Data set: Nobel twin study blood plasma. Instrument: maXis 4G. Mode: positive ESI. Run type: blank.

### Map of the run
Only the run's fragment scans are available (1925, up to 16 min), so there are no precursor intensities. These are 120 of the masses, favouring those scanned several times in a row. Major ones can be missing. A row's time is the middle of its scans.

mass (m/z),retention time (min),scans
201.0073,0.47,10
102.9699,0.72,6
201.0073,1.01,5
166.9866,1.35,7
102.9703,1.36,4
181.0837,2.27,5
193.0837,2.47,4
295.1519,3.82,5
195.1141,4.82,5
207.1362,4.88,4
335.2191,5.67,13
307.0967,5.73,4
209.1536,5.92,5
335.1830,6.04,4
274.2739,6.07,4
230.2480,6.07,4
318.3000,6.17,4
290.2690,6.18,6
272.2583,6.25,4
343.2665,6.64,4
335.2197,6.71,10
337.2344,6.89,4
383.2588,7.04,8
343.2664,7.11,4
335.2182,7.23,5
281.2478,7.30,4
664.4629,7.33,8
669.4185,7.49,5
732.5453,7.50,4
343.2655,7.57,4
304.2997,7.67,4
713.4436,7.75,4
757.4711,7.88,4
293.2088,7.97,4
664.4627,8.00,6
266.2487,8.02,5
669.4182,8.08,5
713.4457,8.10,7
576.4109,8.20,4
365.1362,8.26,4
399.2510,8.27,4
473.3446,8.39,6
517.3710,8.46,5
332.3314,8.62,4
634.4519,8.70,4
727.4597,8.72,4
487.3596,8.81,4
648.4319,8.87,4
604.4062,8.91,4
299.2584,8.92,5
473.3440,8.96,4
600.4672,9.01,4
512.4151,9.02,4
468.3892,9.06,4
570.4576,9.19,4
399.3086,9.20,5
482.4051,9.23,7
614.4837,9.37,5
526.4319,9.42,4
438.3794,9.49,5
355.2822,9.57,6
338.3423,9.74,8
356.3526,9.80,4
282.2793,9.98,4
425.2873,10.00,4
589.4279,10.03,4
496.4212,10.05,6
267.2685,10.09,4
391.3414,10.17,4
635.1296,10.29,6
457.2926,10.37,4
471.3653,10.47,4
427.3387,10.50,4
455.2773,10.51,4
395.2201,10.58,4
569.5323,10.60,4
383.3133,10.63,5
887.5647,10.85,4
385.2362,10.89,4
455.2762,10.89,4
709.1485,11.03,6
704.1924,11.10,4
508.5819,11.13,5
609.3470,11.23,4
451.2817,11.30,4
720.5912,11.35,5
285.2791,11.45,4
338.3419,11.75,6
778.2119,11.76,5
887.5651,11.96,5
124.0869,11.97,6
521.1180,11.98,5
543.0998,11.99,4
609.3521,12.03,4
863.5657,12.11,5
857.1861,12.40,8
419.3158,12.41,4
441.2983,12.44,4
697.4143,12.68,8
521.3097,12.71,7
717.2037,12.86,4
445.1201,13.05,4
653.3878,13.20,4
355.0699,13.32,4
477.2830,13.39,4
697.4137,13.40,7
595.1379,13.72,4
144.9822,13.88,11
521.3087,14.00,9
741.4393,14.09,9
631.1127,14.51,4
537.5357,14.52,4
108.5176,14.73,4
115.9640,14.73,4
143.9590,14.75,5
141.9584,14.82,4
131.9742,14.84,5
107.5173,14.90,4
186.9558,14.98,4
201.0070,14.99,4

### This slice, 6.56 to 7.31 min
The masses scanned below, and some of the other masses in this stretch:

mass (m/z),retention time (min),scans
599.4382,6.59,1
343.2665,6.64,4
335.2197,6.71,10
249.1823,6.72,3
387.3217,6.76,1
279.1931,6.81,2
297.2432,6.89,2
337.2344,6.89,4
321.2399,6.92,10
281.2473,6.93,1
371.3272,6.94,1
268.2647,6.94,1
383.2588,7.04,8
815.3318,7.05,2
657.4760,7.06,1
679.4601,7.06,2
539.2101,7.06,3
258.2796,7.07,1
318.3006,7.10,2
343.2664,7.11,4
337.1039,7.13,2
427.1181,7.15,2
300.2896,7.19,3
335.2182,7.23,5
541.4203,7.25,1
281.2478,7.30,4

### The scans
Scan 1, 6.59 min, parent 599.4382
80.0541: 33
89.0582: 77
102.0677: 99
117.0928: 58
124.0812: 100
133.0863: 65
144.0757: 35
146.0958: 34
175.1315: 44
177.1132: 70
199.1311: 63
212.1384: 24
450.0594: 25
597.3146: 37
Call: Fragments with one fitting formula: 146.0958 C10H12N+, 133.0863 C6H13O3+.

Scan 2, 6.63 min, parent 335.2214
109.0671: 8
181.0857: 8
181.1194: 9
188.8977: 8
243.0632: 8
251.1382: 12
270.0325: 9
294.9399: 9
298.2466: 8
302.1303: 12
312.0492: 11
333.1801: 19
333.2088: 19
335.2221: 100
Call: Ion formula C20H31O4+; adduct and structure open. A better scan would help confirm this.

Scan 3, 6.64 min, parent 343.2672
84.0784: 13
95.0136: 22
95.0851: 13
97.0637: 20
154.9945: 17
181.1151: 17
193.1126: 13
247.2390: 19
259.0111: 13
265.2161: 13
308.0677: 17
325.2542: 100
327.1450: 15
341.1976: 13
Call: Fragments with one fitting formula: 95.0851 C7H11+.

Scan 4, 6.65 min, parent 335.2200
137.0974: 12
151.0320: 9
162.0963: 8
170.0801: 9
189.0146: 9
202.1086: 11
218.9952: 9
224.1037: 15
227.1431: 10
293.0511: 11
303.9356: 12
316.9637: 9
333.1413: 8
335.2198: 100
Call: Best ion formula, uncertain: C20H31O4+. A better scan would help confirm this.

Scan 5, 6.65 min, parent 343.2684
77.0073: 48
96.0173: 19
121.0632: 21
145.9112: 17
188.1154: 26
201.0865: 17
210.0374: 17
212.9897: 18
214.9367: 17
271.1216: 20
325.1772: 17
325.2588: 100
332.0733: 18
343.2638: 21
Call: Mass differences fit H2O to 325.2588.

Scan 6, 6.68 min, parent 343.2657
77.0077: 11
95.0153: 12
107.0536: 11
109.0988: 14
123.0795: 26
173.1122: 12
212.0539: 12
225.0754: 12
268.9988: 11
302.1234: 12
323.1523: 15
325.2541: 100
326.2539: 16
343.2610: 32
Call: Mass differences fit H2O to 325.2541.

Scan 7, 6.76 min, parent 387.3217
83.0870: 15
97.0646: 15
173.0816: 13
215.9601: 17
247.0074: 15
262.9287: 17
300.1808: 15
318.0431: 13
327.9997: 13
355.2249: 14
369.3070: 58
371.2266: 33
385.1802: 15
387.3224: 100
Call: Unknown.

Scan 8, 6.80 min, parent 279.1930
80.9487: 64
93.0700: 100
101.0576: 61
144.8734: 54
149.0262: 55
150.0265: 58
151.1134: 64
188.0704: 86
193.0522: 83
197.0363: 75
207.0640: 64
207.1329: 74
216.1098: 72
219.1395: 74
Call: Not annotated.

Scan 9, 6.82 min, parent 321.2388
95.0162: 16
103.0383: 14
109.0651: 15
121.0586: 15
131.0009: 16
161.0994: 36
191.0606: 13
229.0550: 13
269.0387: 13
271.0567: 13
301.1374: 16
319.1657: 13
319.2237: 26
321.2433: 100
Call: Fragments with one fitting formula: 109.0651 C7H9O+, 103.0383 C4H7O3+.

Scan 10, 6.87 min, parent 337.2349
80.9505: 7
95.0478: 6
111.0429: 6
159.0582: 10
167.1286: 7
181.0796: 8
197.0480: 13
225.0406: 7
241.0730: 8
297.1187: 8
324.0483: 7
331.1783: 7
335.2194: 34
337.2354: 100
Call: Fragments with one fitting formula: 167.1286 C8H15N4+.

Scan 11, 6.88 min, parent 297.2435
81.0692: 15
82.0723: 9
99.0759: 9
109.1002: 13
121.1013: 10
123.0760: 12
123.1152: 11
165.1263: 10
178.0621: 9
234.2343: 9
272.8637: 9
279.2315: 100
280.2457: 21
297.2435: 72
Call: Best ion formula, uncertain: C18H33O3+.
Assigned peaks:
- 81.0692 C6H9+
- 109.1002 C8H13+
- 121.1013 C9H13+
- 279.2315 C18H31O2+ (loss of H2O)
- 297.2435 precursor

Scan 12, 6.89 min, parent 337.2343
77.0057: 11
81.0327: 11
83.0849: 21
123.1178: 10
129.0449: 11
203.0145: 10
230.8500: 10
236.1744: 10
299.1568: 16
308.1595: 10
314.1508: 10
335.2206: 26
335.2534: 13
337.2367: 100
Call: Fragments with one fitting formula: 129.0449 C8H5N2+, 83.0849 C6H11+.

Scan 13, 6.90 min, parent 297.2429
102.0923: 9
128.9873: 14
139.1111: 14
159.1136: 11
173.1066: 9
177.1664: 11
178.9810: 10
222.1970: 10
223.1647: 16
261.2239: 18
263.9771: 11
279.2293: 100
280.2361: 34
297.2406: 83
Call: Best ion formula, uncertain: C18H33O3+.

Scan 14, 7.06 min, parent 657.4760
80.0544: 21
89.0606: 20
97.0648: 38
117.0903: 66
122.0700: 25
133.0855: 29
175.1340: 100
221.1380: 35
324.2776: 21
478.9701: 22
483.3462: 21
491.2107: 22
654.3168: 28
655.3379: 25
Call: Best ion formula, uncertain: C33H69O12+. This spectrum alone may not be enough to confirm it.

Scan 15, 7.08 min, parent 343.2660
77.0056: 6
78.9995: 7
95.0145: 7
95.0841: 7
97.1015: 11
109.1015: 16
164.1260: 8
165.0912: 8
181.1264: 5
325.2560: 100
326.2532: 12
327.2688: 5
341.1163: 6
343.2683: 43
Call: Mass differences fit H2O to 325.2560. Fragments with one fitting formula: 109.1015 C8H13+, 97.1015 C7H13+. Candidate ion formulas, none certain: C20H39O2S+, score 0.08.

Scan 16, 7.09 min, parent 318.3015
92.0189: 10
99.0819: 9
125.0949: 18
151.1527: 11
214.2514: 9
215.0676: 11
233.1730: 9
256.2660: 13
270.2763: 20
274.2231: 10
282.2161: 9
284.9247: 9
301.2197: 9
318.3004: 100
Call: Best ion formula, uncertain: C18H40NO3+. This spectrum alone may not be enough to confirm it.

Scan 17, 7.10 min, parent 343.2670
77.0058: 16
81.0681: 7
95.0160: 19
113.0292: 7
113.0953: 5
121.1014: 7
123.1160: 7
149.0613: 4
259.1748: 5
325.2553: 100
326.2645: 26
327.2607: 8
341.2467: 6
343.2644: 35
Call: Mass differences fit H2O to 325.2553. Fragments with one fitting formula: 123.1160 C9H15+, 121.1014 C9H13+. Candidate ion formulas, none certain: C20H39O2S+, score 0.42.

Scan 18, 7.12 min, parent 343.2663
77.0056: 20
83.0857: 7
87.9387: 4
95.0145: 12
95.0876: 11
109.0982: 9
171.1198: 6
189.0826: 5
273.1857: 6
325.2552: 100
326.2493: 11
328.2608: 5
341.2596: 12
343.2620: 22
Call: Best ion formula, uncertain: C20H39O2S+.
Assigned peaks:
- 77.0056 C2H5OS+
- 83.0857 C6H11+
- 171.1198 C10H19S+
- 325.2552 C20H37OS+ (loss of H2O)

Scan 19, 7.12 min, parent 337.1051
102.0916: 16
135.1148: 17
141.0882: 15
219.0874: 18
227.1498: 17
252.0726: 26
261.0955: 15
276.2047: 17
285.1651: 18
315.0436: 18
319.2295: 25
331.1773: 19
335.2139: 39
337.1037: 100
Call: Best ion formula, uncertain: C18H18NaO5+. Some main peaks are unassigned, so the spectrum may be mixed.

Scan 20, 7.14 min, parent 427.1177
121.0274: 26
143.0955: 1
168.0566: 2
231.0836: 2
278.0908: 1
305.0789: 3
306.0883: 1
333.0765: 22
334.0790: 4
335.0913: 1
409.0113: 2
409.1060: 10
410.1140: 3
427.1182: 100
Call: Mass differences fit H2O to 409.1060.

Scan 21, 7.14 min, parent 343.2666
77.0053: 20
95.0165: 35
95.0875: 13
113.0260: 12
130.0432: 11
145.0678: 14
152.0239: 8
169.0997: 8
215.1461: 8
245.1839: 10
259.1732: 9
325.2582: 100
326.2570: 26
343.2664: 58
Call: Unknown.

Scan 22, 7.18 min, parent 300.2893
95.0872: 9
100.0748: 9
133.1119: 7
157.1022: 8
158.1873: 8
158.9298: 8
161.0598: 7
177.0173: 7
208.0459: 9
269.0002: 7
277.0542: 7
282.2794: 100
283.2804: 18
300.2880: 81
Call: Ion formula C18H38NO2+; adduct and structure open.
Assigned peaks:
- 100.0748 C5H10NO+
- 282.2794 C18H36NO+ (loss of H2O)
- 300.2880 precursor

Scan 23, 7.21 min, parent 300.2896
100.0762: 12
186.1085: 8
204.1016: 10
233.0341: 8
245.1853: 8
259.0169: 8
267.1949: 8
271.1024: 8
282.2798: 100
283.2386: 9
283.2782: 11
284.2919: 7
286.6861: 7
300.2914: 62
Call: Ion formula C18H38NO2+; adduct and structure open.
Assigned peaks:
- 100.0762 C5H10NO+
- 282.2798 C18H36NO+ (loss of H2O)
- 300.2914 precursor

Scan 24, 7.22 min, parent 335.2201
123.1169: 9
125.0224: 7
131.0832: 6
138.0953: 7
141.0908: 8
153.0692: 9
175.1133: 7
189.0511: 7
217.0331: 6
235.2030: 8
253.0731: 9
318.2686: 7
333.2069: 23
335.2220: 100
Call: Fragments with one fitting formula: 123.1169 C9H15+.

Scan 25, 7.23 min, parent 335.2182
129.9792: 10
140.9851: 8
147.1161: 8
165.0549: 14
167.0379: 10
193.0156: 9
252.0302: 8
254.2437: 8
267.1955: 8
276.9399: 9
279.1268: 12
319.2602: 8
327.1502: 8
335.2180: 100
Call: Best ion formula, uncertain: C18H32NaO4+. A better scan would help confirm this.

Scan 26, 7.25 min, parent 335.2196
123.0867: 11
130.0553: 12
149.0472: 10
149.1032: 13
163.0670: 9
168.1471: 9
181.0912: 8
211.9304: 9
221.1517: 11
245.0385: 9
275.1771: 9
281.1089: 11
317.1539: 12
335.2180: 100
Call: Best ion formula, uncertain: C18H32NaO4+. A better scan would help confirm this.

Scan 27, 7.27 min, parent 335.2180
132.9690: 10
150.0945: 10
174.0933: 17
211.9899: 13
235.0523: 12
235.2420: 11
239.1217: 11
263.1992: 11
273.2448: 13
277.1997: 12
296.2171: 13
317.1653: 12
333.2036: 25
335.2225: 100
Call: No confident match or formula.

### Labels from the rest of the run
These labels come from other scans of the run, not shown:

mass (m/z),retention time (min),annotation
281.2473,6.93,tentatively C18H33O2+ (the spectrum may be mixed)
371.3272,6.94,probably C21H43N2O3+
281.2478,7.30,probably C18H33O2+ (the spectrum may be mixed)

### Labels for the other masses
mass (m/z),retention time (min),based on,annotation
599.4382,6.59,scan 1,unknown
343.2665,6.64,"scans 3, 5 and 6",unknown
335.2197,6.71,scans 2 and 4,probably C20H31O4+
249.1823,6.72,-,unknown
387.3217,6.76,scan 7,unknown
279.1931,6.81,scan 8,unknown
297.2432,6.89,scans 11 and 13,tentatively C18H33O3+
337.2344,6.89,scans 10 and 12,unknown
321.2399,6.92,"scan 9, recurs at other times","unknown (perhaps background, or a peak's tail)"
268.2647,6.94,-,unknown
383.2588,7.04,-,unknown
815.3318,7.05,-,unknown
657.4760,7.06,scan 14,tentatively C33H69O12+
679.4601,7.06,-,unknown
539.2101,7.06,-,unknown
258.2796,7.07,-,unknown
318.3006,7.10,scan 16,tentatively C18H40NO3+
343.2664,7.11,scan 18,tentatively C20H39O2S+
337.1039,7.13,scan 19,tentatively C18H18NaO5+ (the spectrum may be mixed)
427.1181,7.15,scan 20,unknown
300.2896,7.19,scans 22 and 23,C18H38NO2+
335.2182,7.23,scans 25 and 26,tentatively C18H32NaO4+
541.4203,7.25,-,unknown